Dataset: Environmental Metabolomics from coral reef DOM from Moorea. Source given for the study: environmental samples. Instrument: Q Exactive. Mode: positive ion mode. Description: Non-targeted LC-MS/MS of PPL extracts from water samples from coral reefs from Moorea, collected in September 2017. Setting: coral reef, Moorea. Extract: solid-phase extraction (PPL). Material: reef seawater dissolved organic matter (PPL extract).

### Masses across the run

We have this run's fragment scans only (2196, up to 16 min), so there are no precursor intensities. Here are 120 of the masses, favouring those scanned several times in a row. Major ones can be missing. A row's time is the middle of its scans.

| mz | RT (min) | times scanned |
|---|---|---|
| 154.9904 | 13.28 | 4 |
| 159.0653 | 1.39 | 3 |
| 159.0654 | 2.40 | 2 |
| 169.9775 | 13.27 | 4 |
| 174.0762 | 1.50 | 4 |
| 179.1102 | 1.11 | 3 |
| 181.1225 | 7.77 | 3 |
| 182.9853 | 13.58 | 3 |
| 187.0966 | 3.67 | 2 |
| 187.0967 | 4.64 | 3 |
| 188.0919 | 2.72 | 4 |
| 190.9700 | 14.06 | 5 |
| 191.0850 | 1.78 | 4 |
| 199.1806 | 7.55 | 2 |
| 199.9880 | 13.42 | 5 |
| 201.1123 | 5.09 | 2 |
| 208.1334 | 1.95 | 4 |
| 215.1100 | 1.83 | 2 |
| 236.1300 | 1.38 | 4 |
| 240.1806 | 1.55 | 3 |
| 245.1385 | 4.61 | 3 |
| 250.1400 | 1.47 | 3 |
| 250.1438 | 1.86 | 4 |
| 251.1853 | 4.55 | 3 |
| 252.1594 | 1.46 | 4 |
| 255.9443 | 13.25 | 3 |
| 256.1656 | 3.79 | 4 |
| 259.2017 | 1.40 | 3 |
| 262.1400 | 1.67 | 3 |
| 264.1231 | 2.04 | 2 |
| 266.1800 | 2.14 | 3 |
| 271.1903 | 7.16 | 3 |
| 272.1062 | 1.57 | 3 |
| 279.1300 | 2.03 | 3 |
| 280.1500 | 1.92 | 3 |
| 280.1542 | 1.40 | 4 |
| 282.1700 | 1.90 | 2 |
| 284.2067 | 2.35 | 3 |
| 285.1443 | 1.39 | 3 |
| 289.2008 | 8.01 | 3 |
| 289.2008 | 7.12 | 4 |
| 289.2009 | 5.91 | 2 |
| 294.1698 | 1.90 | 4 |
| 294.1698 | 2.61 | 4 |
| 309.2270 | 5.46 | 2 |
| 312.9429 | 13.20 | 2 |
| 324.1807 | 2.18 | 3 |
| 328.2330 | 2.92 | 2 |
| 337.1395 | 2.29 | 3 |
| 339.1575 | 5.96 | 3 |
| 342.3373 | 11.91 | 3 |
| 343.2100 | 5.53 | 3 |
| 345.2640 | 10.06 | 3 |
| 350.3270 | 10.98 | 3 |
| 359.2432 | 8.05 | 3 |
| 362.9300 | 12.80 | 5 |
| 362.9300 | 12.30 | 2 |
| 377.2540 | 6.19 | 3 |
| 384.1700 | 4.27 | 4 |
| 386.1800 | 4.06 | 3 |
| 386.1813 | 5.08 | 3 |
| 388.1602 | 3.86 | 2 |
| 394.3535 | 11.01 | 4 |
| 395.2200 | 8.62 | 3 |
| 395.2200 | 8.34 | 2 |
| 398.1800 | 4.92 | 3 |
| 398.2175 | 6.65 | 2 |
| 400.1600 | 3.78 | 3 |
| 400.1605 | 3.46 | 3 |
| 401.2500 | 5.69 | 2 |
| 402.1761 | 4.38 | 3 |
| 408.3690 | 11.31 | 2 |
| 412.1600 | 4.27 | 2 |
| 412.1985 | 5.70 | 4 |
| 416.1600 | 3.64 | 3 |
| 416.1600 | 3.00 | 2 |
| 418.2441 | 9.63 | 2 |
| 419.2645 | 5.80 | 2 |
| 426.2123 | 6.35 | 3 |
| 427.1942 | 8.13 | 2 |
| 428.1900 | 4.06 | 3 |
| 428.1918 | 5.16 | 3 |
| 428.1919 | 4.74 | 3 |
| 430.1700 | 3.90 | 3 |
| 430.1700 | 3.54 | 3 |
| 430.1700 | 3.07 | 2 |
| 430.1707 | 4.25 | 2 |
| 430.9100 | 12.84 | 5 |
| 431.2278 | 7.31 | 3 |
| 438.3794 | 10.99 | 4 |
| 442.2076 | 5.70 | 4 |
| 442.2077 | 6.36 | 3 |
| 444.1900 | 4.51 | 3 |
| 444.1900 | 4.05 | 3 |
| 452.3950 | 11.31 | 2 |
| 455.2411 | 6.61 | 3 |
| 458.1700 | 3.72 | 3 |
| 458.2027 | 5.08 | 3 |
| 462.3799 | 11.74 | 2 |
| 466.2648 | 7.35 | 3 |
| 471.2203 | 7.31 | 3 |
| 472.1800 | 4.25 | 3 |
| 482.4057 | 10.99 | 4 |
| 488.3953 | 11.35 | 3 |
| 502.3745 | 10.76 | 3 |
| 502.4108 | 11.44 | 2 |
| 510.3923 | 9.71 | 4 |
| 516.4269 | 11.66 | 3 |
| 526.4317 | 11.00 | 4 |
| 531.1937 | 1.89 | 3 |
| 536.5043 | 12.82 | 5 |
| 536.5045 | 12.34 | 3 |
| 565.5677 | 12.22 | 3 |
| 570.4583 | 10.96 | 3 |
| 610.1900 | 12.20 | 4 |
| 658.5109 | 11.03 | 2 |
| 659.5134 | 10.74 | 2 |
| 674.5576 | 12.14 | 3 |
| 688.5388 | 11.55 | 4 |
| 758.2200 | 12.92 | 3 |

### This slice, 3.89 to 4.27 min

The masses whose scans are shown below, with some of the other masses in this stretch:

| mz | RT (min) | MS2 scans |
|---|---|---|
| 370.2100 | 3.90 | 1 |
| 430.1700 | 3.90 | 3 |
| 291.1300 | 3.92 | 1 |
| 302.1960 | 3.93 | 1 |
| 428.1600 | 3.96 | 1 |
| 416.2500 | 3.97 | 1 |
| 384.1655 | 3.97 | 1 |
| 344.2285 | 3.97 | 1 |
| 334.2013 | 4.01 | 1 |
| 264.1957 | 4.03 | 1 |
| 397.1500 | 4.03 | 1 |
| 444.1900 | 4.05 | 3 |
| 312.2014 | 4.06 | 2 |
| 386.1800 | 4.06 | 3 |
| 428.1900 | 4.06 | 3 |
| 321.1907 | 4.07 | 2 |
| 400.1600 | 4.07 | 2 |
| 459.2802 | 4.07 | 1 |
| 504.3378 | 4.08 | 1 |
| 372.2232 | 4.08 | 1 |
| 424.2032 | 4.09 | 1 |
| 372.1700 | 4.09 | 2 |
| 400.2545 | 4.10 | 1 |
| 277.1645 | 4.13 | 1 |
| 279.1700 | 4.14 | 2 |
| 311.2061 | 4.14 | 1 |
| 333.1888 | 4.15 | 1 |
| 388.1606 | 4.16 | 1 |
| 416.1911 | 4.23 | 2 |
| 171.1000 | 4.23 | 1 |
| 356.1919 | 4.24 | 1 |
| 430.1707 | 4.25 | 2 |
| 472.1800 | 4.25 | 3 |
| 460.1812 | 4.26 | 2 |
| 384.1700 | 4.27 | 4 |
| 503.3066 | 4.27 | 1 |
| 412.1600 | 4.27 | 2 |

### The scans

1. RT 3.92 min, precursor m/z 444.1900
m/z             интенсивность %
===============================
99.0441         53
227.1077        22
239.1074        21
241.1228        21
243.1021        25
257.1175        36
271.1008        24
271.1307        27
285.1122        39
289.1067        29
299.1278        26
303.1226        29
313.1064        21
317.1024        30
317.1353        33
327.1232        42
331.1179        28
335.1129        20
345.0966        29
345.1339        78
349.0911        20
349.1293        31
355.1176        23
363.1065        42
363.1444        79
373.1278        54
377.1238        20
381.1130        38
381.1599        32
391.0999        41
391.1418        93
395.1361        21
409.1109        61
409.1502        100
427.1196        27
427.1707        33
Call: By mass alone: 99.0441 C5H7O2+.

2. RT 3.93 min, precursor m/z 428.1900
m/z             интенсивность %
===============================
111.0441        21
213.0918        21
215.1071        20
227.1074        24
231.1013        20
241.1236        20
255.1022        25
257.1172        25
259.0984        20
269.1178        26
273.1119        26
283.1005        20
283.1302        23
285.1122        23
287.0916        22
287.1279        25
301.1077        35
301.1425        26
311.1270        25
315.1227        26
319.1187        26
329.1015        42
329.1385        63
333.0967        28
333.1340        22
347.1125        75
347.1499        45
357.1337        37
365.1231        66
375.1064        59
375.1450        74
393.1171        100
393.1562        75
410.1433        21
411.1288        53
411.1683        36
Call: Ion C20H30NO9+, likely [M+NH4]+ of C20H26O9; structure open. (p = 0.96).
Peak formulas, by exact mass:
- 375.1450 = C20H23O7+
- 365.1231 = C18H21O8+
- 357.1337 = C20H21O6+
- 347.1499 = C19H23O6+
- 347.1125 = C18H19O7+
- 333.1340 = C18H21O6+
- 333.0967 = C17H17O7+
- 329.1385 = C19H21O5+
- 329.1015 = C18H17O6+
- 319.1187 = C17H19O6+
- 315.1227 = C18H19O5+
- 311.1270 = C19H19O4+
- 301.1077 = C17H17O5+
- 287.1279 = C17H19O4+
- 285.1122 = C17H17O4+
- 269.1178 = C17H17O3+
- 231.1013 = C14H15O3+
- 227.1074 = C15H15O2+
- 215.1071 = C14H15O2+
- 213.0918 = C14H13O2+
- 111.0441 = C6H7O2+

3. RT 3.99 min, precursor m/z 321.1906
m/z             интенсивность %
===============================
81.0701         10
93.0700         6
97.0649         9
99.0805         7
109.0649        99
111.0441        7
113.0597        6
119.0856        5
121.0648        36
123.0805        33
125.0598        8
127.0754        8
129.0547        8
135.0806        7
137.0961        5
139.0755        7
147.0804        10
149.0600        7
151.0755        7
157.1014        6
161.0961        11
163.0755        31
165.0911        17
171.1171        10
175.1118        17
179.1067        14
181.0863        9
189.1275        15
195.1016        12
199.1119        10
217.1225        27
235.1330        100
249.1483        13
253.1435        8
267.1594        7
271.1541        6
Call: Ion C15H29O7+, likely [M+H]+ of C15H28O7; structure open. (p = 0.84).
Peak formulas, by exact mass:
- 271.1541 = C14H23O5+
- 267.1594 = C15H23O4+
- 253.1435 = C14H21O4+
- 249.1483 = C15H21O3+
- 235.1330 = C14H19O3+
- 217.1225 = C14H17O2+
- 189.1275 = C13H17O+
- 175.1118 = C12H15O+
- 171.1171 = C13H15+
- 165.0911 = C10H13O2+
- 163.0755 = C10H11O2+
- 161.0961 = C11H13O+
- 157.1014 = C12H13+
- 151.0755 = C9H11O2+
- 149.0600 = C9H9O2+
- 147.0804 = C10H11O+
- 139.0755 = C8H11O2+
- 137.0961 = C9H13O+
- 135.0806 = C9H11O+
- 129.0547 = C6H9O3+
- 127.0754 = C7H11O2+
- 125.0598 = C7H9O2+
- 123.0805 = C8H11O+
- 121.0648 = C8H9O+
- 119.0856 = C9H11+
- 113.0597 = C6H9O2+
- 111.0441 = C6H7O2+
- 109.0649 = C7H9O+
- 99.0805 = C6H11O+
- 97.0649 = C6H9O+
- 93.0700 = C7H9+
- 81.0701 = C6H9+

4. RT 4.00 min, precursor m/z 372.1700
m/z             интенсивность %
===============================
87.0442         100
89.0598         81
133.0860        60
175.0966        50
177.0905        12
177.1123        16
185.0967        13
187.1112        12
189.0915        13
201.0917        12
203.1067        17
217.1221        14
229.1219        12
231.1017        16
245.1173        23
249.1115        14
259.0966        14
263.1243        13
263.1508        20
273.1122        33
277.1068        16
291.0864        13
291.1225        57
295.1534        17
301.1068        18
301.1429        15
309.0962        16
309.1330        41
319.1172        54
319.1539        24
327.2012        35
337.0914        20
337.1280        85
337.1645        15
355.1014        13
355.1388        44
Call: Likely metal adduct ion. This scan alone may not settle the call. (p = 0.78)

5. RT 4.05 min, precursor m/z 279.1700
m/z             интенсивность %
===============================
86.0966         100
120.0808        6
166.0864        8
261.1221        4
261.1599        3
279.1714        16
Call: [M+H]+ of C15H22N2O3; a weak lead is H-Leu-Phe-OH, CC(C)CC(N)C(=O)NC(Cc1ccccc1)C(=O)O or something close to it. (p = 0.59).
Peak formulas, by exact mass:
- 279.1714 = C15H23N2O3+ precursor
- 166.0864 = C9H12NO2+
- 120.0808 = C8H10N+
- 86.0966 = C5H12N+
Possible structures for C15H22N2O3 [M+H]+ (probability):
- 23% H-Leu-Phe-OH, CC(C)CC(N)C(=O)NC(Cc1ccccc1)C(=O)O
- 7% H-Ile-Phe, CCC(C)C(N)C(=O)NC(Cc1ccccc1)C(=O)O
- 70% not listed

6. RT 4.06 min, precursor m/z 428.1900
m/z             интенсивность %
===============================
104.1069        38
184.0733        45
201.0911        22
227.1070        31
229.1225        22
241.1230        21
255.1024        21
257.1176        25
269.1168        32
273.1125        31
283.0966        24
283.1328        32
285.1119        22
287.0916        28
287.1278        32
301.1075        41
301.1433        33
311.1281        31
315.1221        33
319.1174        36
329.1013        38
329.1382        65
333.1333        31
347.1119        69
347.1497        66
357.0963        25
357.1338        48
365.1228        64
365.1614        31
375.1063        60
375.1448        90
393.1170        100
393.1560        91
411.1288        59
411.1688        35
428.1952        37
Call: By mass alone: 104.1069 C5H14NO+.

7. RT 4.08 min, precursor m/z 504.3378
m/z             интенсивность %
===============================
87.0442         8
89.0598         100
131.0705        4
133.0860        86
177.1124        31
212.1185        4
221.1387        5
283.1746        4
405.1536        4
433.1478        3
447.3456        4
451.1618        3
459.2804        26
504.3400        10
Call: Tentatively CCOCCOCCOCCOCCOCCOCCOCCOCCOCCOCCO (C22H46O11, [M+NH4]+). (p = 0.63).
Peak formulas, by exact mass:
- 504.3400 = C22H50NO11+ precursor
- 459.2804 = C20H43O11+
- 283.1746 = C12H27O7+
- 221.1387 = C10H21O5+
- 177.1124 = C8H17O4+
- 133.0860 = C6H13O3+
- 131.0705 = C6H11O3+
- 89.0598 = C4H9O2+
- 87.0442 = C4H7O2+
Possible structures for C22H46O11 [M+NH4]+ (probability):
- 63% CCOCCOCCOCCOCCOCCOCCOCCOCCOCCOCCO
- 3% OCCOCCOCCOCCOCCCCOCCOCCOCCOCCOCCO
- 34% not listed

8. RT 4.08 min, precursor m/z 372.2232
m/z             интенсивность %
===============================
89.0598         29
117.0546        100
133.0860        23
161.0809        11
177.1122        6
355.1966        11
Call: Likely COC(=O)COCCOCCOCCOCCOCCOCCO (C15H30O9, [M+NH4]+). (p = 0.73).
Peak formulas, by exact mass:
- 355.1966 = C15H31O9+
- 177.1122 = C8H17O4+ (piece *CCOCCOCCOCCO)
- 161.0809 = C7H13O4+
- 133.0860 = C6H13O3+ (piece *CCOCCOCCO)
- 117.0546 = C5H9O3+
- 89.0598 = C4H9O2+ (piece *CCOCCO)
Possible structures for C15H30O9 [M+NH4]+ (probability):
- 73% COC(=O)COCCOCCOCCOCCOCCOCCO
- 5% O=C(O)CCOCCOCCOCCOCCOCCOCCO
- 22% not listed

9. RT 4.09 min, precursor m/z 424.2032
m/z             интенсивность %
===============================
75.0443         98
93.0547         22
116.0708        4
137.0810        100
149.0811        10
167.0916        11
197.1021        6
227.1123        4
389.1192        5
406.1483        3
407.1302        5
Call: Best ion formula, uncertain: C14H34NO13+. (p = 0.87).
Peak formulas, by exact mass:
- 197.1021 = C7H17O6+
- 167.0916 = C6H15O5+
- 149.0811 = C6H13O4+
- 137.0810 = C5H13O4+
- 93.0547 = C3H9O3+
- 75.0443 = C3H7O2+

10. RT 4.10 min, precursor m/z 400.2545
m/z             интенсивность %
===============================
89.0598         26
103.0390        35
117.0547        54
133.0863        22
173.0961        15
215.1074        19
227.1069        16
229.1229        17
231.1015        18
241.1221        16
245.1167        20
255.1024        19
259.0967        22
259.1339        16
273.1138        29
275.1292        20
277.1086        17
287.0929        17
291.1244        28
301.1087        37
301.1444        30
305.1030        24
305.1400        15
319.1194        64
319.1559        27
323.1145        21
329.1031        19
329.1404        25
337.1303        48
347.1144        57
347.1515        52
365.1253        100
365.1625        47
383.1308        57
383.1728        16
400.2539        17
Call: Ion C17H38NO9+, likely [M+NH4]+ of C17H34O9; structure open. Some main peaks are unassigned, so the spectrum may be mixed.

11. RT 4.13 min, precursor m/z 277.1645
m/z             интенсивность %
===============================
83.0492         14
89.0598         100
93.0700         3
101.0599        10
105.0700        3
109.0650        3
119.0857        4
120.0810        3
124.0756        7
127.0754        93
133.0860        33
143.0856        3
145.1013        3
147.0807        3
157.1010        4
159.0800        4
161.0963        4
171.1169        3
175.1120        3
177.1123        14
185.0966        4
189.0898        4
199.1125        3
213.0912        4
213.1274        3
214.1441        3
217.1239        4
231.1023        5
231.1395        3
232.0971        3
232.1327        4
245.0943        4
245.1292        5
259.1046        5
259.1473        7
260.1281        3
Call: Candidate ion formulas, none certain: C13H25O6+, score 0.52. Top candidate: [M+H]+ of C13H24O6. Under C13H25O6+: fragment formulas: 177.1123 C8H17O4+, 157.1010 C12H13+, 133.0860 C6H13O3+, 127.0754 C7H11O2+, 101.0599 C5H9O2+, 89.0598 C4H9O2+, 83.0492 C5H7O+.

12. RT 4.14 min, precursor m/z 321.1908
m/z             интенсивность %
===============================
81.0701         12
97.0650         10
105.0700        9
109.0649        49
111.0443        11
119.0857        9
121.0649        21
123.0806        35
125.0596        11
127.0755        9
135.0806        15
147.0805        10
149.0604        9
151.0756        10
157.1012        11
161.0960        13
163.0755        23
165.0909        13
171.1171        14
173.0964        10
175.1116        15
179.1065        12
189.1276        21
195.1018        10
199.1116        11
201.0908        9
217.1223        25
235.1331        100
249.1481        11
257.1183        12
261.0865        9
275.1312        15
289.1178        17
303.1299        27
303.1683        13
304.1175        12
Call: Candidate ion formulas, none certain: C15H29O7+, score 0.55. Top candidate: [M+H]+ of C15H28O7. Under C15H29O7+: peaks explained: 249.1481 C15H21O3+, 235.1331 C14H19O3+, 217.1223 C14H17O2+, 189.1276 C13H17O+, 175.1116 C12H15O+, 173.0964 C12H13O+, 171.1171 C13H15+, 165.0909 C10H13O2+, 163.0755 C10H11O2+, 161.0960 C11H13O+, 157.1012 C12H13+, 151.0756 C9H11O2+, 149.0604 C9H9O2+, 147.0805 C10H11O+, 135.0806 C9H11O+, 127.0755 C7H11O2+, 125.0596 C7H9O2+, 123.0806 C8H11O+, 121.0649 C8H9O+, 119.0857 C9H11+, 111.0443 C6H7O2+, 109.0649 C7H9O+, 105.0700 C8H9+, 97.0650 C6H9O+, 81.0701 C6H9+.

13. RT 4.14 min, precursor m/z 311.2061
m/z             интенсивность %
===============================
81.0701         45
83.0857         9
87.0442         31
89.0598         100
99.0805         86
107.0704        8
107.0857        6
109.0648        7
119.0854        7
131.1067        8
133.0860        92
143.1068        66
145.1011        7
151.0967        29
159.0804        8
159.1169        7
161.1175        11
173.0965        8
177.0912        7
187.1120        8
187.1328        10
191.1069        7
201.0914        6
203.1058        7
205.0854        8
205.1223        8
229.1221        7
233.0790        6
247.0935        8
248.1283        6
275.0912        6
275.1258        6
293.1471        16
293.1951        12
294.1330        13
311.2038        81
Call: Precursor loses H2O to 293.1951. Candidate ion formulas, none certain: C14H31O7+, score 0.59. Top candidate: [M+H]+ of C14H30O7. Under C14H31O7+: peaks explained: 161.1175 C8H17O3+, 159.1169 C12H15+, 159.0804 C11H11O+, 151.0967 C6H15O4+, 145.1011 C11H13+, 143.1068 C8H15O2+, 133.0860 C6H13O3+, 131.1067 C7H15O2+, 119.0854 C9H11+, 109.0648 C7H9O+, 107.0857 C8H11+, 107.0704 C4H11O3+, 99.0805 C6H11O+, 89.0598 C4H9O2+, 87.0442 C4H7O2+, 83.0857 C6H11+, 81.0701 C6H9+.

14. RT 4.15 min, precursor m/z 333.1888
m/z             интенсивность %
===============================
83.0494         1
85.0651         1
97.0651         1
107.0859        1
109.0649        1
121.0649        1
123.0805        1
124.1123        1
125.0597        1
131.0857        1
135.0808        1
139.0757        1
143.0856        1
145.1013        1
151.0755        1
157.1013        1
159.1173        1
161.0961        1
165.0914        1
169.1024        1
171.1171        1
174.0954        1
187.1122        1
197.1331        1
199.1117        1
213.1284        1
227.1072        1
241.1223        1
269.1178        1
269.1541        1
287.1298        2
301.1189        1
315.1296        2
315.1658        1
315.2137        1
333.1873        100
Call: Ion C14H30NaO7+, likely [M+Na]+ of C14H30O7; structure open. Another ion of the same compound would help confirm this. (p = 0.93).
Peak formulas, by exact mass:
- 333.1873 = C14H30NaO7+ precursor
- 171.1171 = C13H15+
- 165.0914 = C10H13O2+
- 161.0961 = C11H13O+
- 159.1173 = C12H15+
- 157.1013 = C12H13+
- 151.0755 = C9H11O2+
- 145.1013 = C11H13+
- 143.0856 = C11H11+
- 139.0757 = C8H11O2+
- 135.0808 = C9H11O+
- 131.0857 = C10H11+
- 125.0597 = C7H9O2+
- 123.0805 = C8H11O+
- 121.0649 = C8H9O+
- 109.0649 = C7H9O+
- 107.0859 = C8H11+
- 97.0651 = C6H9O+
- 85.0651 = C5H9O+
- 83.0494 = C5H7O+

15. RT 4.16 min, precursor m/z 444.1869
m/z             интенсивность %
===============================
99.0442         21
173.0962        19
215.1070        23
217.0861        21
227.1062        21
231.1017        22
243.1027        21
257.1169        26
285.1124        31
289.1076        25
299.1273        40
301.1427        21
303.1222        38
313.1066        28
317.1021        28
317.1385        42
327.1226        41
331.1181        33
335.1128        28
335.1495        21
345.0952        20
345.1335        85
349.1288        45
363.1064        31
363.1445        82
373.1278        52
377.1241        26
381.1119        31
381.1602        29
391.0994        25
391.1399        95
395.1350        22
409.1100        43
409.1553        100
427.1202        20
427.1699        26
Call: Ion C20H30NO10+, likely [M+NH4]+ of C20H26O10; structure open. (p = 0.96).
Peak formulas, by exact mass:
- 395.1350 = C19H23O9+
- 391.1399 = C20H23O8+
- 377.1241 = C19H21O8+
- 373.1278 = C20H21O7+
- 363.1445 = C19H23O7+
- 349.1288 = C18H21O7+
- 345.1335 = C19H21O6+
- 335.1495 = C18H23O6+
- 335.1128 = C17H19O7+
- 331.1181 = C18H19O6+
- 327.1226 = C19H19O5+
- 317.1385 = C18H21O5+
- 317.1021 = C17H17O6+
- 313.1066 = C18H17O5+
- 303.1222 = C17H19O5+
- 299.1273 = C18H19O4+
- 285.1124 = C17H17O4+
- 243.1027 = C15H15O3+
- 231.1017 = C14H15O3+
- 227.1062 = C15H15O2+
- 217.0861 = C13H13O3+
- 215.1070 = C14H15O2+
- 173.0962 = C12H13O+
- 99.0442 = C5H7O2+

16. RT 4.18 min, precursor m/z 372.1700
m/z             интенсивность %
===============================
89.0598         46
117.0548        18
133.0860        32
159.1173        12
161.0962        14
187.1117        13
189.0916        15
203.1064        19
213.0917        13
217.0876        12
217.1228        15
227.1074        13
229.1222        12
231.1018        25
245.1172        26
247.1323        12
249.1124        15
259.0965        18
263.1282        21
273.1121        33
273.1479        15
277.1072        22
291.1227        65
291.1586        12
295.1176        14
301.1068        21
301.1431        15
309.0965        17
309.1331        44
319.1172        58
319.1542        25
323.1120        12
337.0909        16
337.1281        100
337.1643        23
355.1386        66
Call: Reads as calcium adduct ion (CaC16H30NO6+). (p = 0.80)

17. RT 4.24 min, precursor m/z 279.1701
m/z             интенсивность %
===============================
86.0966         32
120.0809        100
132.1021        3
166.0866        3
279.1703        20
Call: [M+H]+ of C15H22N2O3; a weak lead is H-Phe-Leu-OH, CC(C)CC(NC(=O)C(N)Cc1ccccc1)C(=O)O or something close to it. (p = 0.53).
Peak formulas, by exact mass:
- 279.1703 = C15H23N2O3+ precursor
- 120.0809 = C8H10N+
- 86.0966 = C5H12N+

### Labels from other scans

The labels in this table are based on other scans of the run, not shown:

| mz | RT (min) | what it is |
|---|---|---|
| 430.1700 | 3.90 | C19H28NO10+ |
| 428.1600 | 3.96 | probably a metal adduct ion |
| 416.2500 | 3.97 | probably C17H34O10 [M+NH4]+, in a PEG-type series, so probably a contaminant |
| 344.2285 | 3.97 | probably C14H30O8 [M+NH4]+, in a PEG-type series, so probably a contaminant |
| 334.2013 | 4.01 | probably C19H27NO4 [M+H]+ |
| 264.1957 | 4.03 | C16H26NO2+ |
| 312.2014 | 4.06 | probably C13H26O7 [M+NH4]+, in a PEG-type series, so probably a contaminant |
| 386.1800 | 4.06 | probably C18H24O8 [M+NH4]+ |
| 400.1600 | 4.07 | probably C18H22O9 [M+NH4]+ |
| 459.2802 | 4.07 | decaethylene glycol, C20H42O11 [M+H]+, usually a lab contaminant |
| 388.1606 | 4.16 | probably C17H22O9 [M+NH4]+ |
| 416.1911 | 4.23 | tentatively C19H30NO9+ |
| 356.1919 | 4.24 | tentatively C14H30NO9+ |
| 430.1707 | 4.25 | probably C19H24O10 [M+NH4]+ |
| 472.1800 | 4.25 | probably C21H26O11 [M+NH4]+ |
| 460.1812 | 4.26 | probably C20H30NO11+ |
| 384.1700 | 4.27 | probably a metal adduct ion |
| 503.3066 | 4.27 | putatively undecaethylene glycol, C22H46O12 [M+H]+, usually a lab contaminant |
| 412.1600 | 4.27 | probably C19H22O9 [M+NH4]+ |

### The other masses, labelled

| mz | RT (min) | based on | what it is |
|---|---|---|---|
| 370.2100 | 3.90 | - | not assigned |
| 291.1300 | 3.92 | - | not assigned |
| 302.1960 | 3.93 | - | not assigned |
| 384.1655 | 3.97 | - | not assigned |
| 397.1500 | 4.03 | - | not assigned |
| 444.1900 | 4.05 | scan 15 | probably C20H26O10 [M+NH4]+ |
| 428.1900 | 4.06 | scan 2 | probably C20H26O9 [M+NH4]+ |
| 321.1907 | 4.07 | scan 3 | probably C15H28O7 [M+H]+ |
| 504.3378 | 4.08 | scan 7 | tentatively CCOCCOCCOCCOCCOCCOCCOCCOCCOCCOCCO, C22H46O11 [M+NH4]+, usually a lab contaminant |
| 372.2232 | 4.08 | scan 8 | likely COC(=O)COCCOCCOCCOCCOCCOCCO, C15H30O9 [M+NH4]+, usually a lab contaminant |
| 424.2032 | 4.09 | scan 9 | tentatively C14H34NO13+ |
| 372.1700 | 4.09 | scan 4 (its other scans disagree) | probably a metal adduct ion |
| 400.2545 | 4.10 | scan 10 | probably C17H34O9 [M+NH4]+ (the spectrum may be mixed), in a PEG-type series, so probably a contaminant |
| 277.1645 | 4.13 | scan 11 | not assigned |
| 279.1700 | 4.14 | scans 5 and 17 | tentatively H-Leu-Phe-OH or an isomer, C15H22N2O3 [M+H]+ |
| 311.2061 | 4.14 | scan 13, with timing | probably [M+H]+ of the molecule that gives 333.1888 (C14H30O7) |
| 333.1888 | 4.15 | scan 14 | probably C14H30O7 [M+Na]+ |
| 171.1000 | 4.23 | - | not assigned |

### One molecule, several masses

- At 4.15 min, 2 masses probably come from one molecule, C14H30O7: 333.1888 [M+Na]+ and 311.2061 [M+H]+.